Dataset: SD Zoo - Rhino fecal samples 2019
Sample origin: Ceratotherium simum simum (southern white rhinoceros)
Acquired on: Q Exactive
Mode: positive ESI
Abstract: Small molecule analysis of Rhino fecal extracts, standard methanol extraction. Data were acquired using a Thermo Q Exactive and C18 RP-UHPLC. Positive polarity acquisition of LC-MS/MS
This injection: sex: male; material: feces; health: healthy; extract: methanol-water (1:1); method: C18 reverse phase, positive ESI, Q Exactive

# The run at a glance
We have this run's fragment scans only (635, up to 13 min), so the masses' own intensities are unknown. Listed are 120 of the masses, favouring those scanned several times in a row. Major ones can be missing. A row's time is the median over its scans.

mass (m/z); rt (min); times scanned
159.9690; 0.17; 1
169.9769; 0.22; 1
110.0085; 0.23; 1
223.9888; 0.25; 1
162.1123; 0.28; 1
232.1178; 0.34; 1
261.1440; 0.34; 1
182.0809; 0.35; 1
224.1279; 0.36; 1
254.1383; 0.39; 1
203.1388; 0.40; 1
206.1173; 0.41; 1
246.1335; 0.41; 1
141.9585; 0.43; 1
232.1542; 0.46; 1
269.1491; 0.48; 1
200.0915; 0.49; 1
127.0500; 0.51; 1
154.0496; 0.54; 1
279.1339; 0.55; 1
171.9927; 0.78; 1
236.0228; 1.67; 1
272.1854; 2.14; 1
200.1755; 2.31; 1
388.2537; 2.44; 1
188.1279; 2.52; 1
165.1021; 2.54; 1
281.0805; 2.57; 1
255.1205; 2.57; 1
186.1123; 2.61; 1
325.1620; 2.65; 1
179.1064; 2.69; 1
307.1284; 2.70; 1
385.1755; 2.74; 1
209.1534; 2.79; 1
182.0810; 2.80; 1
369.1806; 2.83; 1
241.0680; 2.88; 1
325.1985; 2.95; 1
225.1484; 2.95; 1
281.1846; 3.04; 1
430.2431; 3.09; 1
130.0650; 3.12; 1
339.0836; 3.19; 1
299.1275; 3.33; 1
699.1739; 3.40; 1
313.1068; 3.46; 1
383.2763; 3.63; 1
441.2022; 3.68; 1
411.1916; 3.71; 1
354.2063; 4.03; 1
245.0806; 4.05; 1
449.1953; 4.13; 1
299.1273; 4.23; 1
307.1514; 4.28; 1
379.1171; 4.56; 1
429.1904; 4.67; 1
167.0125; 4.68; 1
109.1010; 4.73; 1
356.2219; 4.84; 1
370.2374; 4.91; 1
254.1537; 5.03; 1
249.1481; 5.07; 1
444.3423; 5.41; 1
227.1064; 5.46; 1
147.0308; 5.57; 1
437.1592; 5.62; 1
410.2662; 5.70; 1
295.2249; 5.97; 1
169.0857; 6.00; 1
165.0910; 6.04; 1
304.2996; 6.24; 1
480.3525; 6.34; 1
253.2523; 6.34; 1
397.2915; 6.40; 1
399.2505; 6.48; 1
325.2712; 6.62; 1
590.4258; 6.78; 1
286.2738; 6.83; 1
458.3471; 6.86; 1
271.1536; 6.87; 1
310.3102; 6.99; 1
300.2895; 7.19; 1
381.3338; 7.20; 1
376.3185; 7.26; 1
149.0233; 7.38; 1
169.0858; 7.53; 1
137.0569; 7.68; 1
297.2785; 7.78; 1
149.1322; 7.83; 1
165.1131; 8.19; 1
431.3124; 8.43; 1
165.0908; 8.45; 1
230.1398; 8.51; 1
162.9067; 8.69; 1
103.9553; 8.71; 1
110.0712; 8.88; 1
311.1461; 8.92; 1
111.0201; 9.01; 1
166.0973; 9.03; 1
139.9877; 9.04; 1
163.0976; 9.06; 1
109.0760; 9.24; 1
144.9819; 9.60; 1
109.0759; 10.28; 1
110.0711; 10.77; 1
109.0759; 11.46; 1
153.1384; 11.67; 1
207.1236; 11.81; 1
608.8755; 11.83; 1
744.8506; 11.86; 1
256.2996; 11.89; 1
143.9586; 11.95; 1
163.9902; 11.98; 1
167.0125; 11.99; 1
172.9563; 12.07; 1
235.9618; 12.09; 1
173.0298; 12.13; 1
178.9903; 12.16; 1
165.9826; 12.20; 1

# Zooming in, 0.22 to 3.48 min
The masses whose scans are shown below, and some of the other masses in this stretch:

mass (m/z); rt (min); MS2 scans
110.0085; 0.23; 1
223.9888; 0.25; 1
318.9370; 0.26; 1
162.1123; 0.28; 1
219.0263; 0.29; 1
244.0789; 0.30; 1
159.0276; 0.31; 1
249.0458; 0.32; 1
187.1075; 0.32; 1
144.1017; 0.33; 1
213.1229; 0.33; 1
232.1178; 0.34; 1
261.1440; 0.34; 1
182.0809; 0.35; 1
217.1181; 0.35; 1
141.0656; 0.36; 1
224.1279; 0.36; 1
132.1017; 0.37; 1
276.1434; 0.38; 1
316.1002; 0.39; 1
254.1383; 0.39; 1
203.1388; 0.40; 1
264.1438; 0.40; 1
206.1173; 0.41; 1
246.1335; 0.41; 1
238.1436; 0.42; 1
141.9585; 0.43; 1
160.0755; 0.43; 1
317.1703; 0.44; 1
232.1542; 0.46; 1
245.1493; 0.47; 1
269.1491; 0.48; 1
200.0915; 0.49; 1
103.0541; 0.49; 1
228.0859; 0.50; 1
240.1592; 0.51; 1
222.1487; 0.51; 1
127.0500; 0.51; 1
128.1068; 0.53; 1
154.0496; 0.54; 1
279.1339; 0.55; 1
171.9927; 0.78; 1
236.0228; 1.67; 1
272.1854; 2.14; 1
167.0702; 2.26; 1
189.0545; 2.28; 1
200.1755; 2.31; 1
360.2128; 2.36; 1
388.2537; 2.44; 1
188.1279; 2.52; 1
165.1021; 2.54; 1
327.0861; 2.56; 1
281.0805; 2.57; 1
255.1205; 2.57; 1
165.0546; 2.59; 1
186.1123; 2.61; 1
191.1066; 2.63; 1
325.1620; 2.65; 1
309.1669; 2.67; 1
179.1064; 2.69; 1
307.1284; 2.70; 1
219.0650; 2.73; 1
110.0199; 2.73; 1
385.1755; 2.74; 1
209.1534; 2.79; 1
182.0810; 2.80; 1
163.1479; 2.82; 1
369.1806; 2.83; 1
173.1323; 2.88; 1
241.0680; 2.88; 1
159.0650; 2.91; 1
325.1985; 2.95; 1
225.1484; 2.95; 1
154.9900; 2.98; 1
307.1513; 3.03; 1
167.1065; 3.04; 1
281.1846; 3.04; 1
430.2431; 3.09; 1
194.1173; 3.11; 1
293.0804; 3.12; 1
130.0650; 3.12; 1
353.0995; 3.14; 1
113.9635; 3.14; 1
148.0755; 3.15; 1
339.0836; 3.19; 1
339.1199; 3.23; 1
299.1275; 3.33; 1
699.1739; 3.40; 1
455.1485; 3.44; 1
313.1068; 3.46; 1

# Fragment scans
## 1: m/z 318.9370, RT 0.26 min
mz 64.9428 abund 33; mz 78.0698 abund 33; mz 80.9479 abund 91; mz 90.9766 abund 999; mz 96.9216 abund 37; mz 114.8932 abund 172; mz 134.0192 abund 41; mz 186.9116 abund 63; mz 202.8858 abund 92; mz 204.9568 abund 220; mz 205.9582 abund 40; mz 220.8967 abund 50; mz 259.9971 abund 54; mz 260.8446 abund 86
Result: Reads as inorganic or metal-containing ion. (p = 0.80)

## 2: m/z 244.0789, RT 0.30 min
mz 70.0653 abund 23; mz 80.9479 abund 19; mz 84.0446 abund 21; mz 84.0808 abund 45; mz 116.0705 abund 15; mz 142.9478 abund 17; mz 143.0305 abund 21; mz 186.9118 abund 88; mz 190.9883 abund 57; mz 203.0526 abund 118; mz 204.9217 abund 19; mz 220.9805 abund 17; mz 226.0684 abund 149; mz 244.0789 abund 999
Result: Ion C8H15NNaO6+, likely [M+Na]+ of C8H15NO6; structure open. (p = 0.93).
Ranked candidates for C8H15NO6 [M+Na]+: N-Acetyl-D-Mannosamine, CC(=O)NC(C=O)C(O)C(O)C(O)CO, p=12% | N-acetylglucosamine, CC(=O)NC1C(O)OC(CO)C(O)C1O, p=7% | not listed, p=81%

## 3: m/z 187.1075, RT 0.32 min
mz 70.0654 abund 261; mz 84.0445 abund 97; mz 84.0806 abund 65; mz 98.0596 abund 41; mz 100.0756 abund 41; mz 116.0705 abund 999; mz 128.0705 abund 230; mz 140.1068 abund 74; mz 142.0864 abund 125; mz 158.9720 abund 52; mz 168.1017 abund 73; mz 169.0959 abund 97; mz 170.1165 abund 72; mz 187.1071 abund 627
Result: Assigned product ions: 128.0705 C6H10NO2+, 116.0705 C5H10NO2+, 70.0654 C4H8N+. Ion C8H15N2O3+, likely [M+H]+ of C8H14N2O3; structure open. (p = 0.73). Likely class: Carboxylic acids and derivatives.
Ranked candidates for C8H14N2O3 [M+H]+: Alanyl-proline, CC(N)C(=O)N1CCCC1C(=O)O, p=27% | not listed, p=73%

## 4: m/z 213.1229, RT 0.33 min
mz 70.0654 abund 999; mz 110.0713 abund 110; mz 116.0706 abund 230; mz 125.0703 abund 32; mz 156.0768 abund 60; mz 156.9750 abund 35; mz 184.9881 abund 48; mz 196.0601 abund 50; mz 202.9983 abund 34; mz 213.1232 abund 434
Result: Fragment formulas: 116.0706 C5H10NO2+, 70.0654 C4H8N+. Ion C10H17N2O3+, likely [M+H]+ of C10H16N2O3; structure open. (p = 0.94). Likely class: Carboxylic acids and derivatives.
Ranked candidates for C10H16N2O3 [M+H]+: Pro-Pro, O=C(O)C1CCCN1C(=O)C1CCCN1, p=41% | not listed, p=59%

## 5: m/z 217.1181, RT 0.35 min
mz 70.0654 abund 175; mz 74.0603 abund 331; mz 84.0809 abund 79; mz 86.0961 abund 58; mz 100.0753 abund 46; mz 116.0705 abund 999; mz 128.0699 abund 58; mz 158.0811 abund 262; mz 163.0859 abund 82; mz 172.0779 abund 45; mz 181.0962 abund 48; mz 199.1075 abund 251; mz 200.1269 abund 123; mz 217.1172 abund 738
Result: Ion C9H17N2O4+, likely [M+H]+ of C9H16N2O4; structure open. (p = 0.94) Likely class: Carboxylic acids and derivatives.

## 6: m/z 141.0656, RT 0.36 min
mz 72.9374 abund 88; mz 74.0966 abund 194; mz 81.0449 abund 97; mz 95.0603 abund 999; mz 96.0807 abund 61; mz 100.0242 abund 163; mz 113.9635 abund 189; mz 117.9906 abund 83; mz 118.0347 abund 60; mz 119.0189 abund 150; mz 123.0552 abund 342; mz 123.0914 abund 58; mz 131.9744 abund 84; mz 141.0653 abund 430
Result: Assigned ions: 123.0552 C6H7N2O+, 95.0603 C5H7N2+, 81.0449 C4H5N2+. Ion C6H9N2O2+, likely [M+H]+ of C6H8N2O2; structure open. (p = 0.95)

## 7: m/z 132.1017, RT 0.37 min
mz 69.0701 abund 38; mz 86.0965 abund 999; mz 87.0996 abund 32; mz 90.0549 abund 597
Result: The ion is C6H14NO2+. (p = 1.00) Likely class: Carboxylic acids and derivatives.

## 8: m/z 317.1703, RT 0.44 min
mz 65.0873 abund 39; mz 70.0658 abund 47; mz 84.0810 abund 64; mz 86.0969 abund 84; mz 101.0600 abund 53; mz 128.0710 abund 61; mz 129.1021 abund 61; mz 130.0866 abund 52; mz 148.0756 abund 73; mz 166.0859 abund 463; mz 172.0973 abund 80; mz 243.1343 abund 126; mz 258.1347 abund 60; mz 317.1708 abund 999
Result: Ion formula probably C14H25N2O6+. (p = 0.86)

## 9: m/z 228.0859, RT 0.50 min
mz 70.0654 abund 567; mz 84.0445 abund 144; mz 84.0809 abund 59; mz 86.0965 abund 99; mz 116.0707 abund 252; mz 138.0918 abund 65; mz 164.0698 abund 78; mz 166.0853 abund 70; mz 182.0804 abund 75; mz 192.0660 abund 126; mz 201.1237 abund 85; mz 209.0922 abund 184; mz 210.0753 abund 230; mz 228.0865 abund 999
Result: Assigned product ions: 210.0753 C10H12NO4+, 116.0707 C5H10NO2+, 70.0654 C4H8N+. Ion formula probably C10H14NO5+. (p = 0.79)

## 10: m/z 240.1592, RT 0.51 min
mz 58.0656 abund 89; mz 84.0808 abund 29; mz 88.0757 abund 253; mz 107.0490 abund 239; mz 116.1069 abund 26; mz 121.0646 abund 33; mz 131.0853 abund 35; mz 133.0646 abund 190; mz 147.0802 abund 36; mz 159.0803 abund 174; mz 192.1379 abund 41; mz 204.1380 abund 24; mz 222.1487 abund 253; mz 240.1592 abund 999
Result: The ion is C13H22NO3+. (p = 1.00)

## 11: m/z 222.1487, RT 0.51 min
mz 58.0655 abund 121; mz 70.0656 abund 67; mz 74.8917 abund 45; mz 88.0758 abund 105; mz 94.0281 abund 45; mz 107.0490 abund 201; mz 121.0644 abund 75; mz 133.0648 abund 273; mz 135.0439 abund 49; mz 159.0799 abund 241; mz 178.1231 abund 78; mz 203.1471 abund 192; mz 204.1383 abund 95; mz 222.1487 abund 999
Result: Assigned ions: 159.0799 C11H11O+, 133.0648 C9H9O+, 107.0490 C7H7O+, 58.0655 C3H8N+. The ion is C13H20NO2+. (p = 0.99)

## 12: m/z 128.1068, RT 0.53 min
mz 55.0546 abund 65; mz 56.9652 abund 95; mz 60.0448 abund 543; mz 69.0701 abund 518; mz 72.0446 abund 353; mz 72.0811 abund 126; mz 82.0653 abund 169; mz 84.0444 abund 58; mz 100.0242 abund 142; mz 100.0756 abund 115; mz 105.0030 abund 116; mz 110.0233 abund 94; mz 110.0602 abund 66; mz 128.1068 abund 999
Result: Fragment formulas: 100.0756 C5H10NO+, 82.0653 C5H8N+, 72.0811 C4H10N+, 72.0446 C3H6NO+, 69.0701 C5H9+, 60.0448 C2H6NO+. The ion is C7H14NO+. (p = 1.00)

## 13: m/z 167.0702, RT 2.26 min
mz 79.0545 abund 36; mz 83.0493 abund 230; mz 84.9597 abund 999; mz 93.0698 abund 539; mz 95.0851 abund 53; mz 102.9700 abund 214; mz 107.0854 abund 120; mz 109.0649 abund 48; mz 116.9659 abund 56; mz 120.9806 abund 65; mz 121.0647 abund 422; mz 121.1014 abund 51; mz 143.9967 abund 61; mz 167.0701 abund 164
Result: Assigned product ions: 121.0647 C8H9O+, 93.0698 C7H9+, 83.0493 C5H7O+. The ion is C9H11O3+. (p = 0.98).
Ranked candidates for C9H10O3 [M+H]+: 3-phenyllactic acid, O=C(O)C(O)Cc1ccccc1, p=4% | 2-(4-hydroxyphenyl)propionic acid, CC(C(=O)O)c1ccc(O)cc1, p=4% | 2-(4-methylphenoxy)acetic acid, Cc1ccc(OCC(=O)O)cc1, p=4% | not listed, p=88%

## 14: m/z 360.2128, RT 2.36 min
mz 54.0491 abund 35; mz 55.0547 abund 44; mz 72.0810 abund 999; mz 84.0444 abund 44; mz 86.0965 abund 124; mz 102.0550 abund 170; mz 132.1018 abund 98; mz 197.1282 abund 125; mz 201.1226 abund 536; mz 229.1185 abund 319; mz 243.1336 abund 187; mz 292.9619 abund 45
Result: Ion C16H30N3O6+, likely [M+H]+ of C16H29N3O6; structure open. (p = 0.99)

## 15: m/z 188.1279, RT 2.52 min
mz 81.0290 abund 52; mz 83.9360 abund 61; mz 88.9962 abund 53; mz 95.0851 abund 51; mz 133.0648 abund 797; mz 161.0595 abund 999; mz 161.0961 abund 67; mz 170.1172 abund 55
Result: Fragment formulas: 170.1172 C9H16NO2+, 95.0851 C7H11+. Ion formula probably C9H18NO3+. Some main peaks are unassigned, so the spectrum may be mixed.

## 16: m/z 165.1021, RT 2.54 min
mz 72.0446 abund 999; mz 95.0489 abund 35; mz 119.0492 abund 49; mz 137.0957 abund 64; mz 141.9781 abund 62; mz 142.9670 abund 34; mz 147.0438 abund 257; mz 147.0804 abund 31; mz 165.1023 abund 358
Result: Likely Fenuron, CN(C)C(=O)Nc1ccccc1 (C9H12N2O, [M+H]+). (p = 0.84). Likely class: Benzene and substituted derivatives.
Ranked candidates for C9H12N2O [M+H]+: Fenuron, CN(C)C(=O)Nc1ccccc1, p=84% | not listed, p=16%

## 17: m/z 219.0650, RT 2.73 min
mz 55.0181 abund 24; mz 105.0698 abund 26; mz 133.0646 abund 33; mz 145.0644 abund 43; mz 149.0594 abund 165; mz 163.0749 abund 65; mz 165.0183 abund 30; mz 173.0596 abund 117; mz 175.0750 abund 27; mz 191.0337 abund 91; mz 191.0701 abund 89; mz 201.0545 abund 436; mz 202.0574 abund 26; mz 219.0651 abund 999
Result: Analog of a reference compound (Cc1oc(=O)c2c(O)cc(O)c(C=O)c2c1C); mass difference -15.9949, -O. Likely C12H10O4, observed as [M+H]+. Treat the relationship as a lead only.

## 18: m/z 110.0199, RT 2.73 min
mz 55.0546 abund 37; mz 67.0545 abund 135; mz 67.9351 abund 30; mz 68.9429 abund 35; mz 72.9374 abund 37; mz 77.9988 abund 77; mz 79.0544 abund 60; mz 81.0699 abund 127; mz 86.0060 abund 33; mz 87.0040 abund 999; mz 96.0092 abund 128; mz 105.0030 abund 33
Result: Reads as inorganic or metal-containing ion. A better scan would help confirm this. (p = 0.90)

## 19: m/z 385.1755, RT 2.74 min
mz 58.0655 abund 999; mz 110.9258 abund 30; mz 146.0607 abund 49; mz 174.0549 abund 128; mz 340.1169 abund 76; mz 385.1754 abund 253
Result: Ion formula probably C21H25N2O5+. (p = 0.79)

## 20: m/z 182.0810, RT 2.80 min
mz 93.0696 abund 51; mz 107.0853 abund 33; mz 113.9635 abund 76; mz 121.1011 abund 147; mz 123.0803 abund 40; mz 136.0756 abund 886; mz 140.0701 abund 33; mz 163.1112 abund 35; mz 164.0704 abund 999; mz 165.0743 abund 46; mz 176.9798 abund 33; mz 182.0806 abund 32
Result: Fragment formulas: 164.0704 C9H10NO2+, 136.0756 C8H10NO+, 93.0696 C7H9+. Ion C9H12NO3+, likely [M+H]+ of C9H11NO3; structure open. (p = 0.88)

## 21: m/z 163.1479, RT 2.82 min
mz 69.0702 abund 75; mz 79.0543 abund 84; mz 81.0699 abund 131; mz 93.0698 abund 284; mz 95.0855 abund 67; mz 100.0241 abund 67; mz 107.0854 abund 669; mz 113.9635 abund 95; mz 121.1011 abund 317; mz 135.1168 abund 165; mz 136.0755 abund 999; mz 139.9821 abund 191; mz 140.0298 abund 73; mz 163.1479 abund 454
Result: The ion is C12H19+. (p = 1.00)

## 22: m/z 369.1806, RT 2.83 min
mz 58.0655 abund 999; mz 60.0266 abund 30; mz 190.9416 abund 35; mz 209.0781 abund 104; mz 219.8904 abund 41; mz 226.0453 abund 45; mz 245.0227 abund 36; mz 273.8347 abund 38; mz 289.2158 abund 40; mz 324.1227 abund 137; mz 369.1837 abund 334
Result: Ion C21H25N2O4+, likely [M+H]+ of C21H24N2O4; structure open. (p = 0.71).
Ranked candidates for C21H25N2O4 [M]+: COc1c2c(cc3c1C(C(=O)Nc1cccc(C)c1)[N+](C)(C)CC3)OCO2, p=11% | COc1c2c(cc3c1C(C(=O)Nc1ccccc1C)[N+](C)(C)CC3)OCO2, p=6% | not listed, p=83%

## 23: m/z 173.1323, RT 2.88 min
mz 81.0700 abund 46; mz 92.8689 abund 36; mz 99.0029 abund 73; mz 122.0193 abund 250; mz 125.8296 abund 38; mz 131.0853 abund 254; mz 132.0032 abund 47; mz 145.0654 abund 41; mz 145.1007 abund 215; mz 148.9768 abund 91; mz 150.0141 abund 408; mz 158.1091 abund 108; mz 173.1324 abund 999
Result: Peaks explained: 145.1007 C11H13+, 131.0853 C10H11+, 81.0700 C6H9+. The ion is C13H17+.

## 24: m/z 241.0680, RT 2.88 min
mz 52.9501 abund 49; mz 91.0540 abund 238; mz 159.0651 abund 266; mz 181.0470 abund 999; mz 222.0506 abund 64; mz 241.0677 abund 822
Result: Likely triacetin, CC(=O)OCC(COC(C)=O)OC(C)=O or a close isomer (C9H14O6, [M+Na]+). (p = 0.81).
Ranked candidates for C9H14O6 [M+Na]+: triacetin, CC(=O)OCC(COC(C)=O)OC(C)=O, p=48% | dimethyl 3-acetyloxypentanedioate, COC(=O)CC(CC(=O)OC)OC(C)=O, p=5% | not listed, p=47%

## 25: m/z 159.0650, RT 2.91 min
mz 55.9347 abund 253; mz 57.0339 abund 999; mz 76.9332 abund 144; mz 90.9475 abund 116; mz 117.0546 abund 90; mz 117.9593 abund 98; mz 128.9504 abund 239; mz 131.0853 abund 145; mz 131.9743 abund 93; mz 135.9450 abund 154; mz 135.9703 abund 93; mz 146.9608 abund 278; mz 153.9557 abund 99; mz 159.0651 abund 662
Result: Assigned ions: 117.0546 C5H9O3+, 57.0339 C3H5O+. Ion formula probably C7H11O4+.

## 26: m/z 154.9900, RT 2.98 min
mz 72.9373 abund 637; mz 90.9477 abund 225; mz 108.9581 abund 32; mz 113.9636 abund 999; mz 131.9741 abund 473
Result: Reads as inorganic or metal-containing ion. (p = 0.80)

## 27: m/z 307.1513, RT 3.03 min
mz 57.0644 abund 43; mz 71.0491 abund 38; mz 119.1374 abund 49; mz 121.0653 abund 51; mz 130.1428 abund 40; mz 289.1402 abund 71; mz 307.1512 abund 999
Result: Ion formula probably C15H24NaO5+. (p = 0.86)

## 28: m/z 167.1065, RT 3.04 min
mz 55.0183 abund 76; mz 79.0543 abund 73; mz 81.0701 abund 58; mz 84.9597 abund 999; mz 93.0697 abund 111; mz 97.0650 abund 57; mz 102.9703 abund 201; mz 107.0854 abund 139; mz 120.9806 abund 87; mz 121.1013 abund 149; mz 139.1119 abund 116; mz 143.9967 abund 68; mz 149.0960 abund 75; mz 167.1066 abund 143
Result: Assigned ions: 121.1013 C9H13+, 107.0854 C8H11+. The ion is C10H15O2+. Some main peaks are unassigned, so the spectrum may be mixed.

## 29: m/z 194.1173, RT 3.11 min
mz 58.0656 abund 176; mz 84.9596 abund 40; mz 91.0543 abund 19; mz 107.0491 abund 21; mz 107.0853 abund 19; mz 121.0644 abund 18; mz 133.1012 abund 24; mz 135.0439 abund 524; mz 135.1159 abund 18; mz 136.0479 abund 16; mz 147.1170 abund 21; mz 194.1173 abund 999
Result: Assigned product ions: 135.0439 C8H7O2+, 133.1012 C10H13+, 58.0656 C3H8N+. [M]+ of C11H16NO2; best candidate, uncertain: (4-carboxyphenyl)methyl-trimethylazanium, C[N+](C)(C)Cc1ccc(C(=O)O)cc1. (p = 0.56).
Ranked candidates for C11H16NO2 [M]+: (4-carboxyphenyl)methyl-trimethylazanium, C[N+](C)(C)Cc1ccc(C(=O)O)cc1, p=56% | (3-carboxyphenyl)methyl-trimethylazanium, C[N+](C)(C)Cc1cccc(C(=O)O)c1, p=6% | not listed, p=38%

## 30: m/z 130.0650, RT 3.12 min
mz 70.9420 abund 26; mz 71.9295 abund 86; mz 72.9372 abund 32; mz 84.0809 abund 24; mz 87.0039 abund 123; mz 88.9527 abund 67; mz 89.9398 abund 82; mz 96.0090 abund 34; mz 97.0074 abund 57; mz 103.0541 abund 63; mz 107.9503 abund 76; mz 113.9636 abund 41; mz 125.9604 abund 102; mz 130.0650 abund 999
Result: Ion formula probably C9H8N+.

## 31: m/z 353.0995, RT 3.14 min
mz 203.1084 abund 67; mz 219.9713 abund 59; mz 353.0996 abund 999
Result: The ion is C18H18NaO6+. This ion alone may not settle the call.

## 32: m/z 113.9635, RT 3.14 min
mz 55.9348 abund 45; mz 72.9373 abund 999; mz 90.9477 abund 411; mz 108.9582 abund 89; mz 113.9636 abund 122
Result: Reads as iron adduct ion (FeC2H4NO+). (p = 0.97)

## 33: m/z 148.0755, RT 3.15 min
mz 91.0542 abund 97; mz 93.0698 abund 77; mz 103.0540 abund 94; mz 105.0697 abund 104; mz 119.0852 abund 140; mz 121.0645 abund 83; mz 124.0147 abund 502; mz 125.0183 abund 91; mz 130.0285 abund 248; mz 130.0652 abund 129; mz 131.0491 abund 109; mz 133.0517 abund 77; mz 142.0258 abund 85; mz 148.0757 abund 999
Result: Assigned ions: 131.0491 C9H7O+, 130.0652 C9H8N+, 121.0645 C8H9O+, 105.0697 C8H9+, 103.0540 C8H7+, 91.0542 C7H7+. Ion C9H10NO+, likely [M+H]+ of C9H9NO; structure open.

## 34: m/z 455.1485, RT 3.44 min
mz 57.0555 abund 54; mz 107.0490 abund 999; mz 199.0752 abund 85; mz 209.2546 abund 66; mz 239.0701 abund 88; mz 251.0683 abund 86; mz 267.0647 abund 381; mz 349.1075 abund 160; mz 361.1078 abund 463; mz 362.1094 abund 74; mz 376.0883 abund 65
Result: Fragments: 361.1078 C22H17O5+, 349.1075 C21H17O5+, 267.0647 C16H11O4+, 107.0490 C7H7O+. Ion C28H23O6+, likely [M+H]+ of C28H22O6; structure open. (p = 0.99).
Ranked candidates for C28H22O6 [M+H]+: Ampelopsin F, Oc1ccc(C2c3c(O)cc(O)cc3C3c4c(O)cc(O)cc4C2C3c2ccc(O)cc2)cc1, p=36% | Oc1ccc(CC2=C(c3cc(O)cc(O)c3)C(c3ccc(O)cc3)c3c(O)cc(O)cc32)cc1, p=19% | Pallidol, Oc1ccc(C2c3c(O)cc(O)cc3C3C(c4ccc(O)cc4)c4c(O)cc(O)cc4C23)cc1, p=17% | Ampelopsin D, Oc1ccc(C=C2c3cc(O)cc(O)c3C(c3cc(O)cc(O)c3)C2c2ccc(O)cc2)cc1, p=5% | Oc1ccc(C2c3cc(O)cc(O)c3C3C(c4ccc(O)cc4)c4cc(O)cc(O)c4C23)cc1, p=3% | not listed, p=20%

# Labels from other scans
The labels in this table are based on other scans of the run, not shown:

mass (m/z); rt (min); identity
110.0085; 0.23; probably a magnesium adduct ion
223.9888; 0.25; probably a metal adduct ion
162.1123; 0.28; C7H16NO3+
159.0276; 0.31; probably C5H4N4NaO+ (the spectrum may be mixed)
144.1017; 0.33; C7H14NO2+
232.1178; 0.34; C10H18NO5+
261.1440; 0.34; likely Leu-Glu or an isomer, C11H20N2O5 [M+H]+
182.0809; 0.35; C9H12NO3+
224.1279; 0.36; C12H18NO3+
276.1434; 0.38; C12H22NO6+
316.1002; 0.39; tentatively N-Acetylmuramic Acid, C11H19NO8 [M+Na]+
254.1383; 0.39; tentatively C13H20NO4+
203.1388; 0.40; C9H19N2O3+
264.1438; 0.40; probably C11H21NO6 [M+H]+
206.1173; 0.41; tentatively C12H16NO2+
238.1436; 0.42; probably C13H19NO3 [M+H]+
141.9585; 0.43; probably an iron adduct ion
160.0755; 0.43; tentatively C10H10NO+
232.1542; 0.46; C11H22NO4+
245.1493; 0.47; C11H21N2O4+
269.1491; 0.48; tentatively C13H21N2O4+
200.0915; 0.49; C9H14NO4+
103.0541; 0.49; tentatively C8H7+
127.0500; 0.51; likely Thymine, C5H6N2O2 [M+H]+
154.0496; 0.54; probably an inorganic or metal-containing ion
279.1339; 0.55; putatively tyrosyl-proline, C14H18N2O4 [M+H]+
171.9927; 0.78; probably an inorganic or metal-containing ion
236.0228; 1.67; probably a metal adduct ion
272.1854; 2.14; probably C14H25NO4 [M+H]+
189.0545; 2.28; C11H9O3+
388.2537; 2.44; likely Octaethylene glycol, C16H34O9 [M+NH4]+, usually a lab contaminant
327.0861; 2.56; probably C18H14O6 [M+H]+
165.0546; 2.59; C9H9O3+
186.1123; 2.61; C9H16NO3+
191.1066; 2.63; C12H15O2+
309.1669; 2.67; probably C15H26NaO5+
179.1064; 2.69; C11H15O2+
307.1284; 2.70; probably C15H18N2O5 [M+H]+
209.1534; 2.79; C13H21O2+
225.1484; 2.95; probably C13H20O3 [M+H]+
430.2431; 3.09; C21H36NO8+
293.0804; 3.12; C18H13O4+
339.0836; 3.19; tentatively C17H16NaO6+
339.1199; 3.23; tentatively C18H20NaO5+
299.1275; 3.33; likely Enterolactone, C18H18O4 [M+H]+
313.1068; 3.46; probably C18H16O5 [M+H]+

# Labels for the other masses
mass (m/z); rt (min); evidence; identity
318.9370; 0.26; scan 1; probably an inorganic or metal-containing ion
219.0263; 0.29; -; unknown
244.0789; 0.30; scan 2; probably C8H15NO6 [M+Na]+
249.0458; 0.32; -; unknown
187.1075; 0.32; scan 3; probably C8H14N2O3 [M+H]+
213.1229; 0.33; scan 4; probably C10H16N2O3 [M+H]+
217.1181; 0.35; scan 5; probably C9H16N2O4 [M+H]+
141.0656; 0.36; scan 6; probably C6H8N2O2 [M+H]+
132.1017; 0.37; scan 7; C6H14NO2+
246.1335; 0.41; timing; probably [M+H-H2O]+ of the molecule that gives 264.1438 (C11H21NO6)
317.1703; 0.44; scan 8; tentatively C14H25N2O6+
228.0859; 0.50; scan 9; tentatively C10H14NO5+
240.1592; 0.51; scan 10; C13H22NO3+
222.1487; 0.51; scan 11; C13H20NO2+
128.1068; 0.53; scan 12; C7H14NO+
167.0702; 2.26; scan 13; C9H11O3+
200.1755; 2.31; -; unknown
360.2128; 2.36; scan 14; probably C16H29N3O6 [M+H]+
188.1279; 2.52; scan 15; tentatively C9H18NO3+ (the spectrum may be mixed)
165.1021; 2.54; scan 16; likely Fenuron, C9H12N2O [M+H]+
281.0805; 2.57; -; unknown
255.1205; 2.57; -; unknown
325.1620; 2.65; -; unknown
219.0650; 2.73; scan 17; probably C12H10O4 [M+H]+
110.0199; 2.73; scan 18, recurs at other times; probably an inorganic or metal-containing ion (perhaps background, or a peak's tail)
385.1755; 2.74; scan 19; tentatively C21H25N2O5+
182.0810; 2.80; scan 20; probably C9H11NO3 [M+H]+
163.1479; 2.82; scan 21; C12H19+
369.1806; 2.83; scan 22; probably C21H24N2O4 [M+H]+
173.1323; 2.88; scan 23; probably C13H17+
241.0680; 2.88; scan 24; likely triacetin or an isomer, C9H14O6 [M+Na]+
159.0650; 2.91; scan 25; tentatively C7H11O4+
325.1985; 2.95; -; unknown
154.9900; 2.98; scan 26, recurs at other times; probably an inorganic or metal-containing ion (perhaps background, or a peak's tail)
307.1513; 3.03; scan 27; tentatively C15H24NaO5+
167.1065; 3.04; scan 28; probably C10H15O2+ (the spectrum may be mixed)
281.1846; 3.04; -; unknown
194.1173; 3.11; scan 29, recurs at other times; tentatively (4-carboxyphenyl)methyl-trimethylazanium, C11H16NO2 [M]+, usually a lab contaminant (perhaps background, or a peak's tail)
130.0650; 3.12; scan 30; tentatively C9H8N+
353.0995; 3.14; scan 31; probably C18H18NaO6+
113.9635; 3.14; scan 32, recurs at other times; probably an iron adduct ion (perhaps background, or a peak's tail)
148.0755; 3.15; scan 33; probably C9H9NO [M+H]+
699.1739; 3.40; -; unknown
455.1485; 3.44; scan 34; probably C28H22O6 [M+H]+

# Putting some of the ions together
- At 0.40 min, 2 masses probably come from one molecule, C11H21NO6: 264.1438 [M+H]+ and 246.1335 [M+H-H2O]+.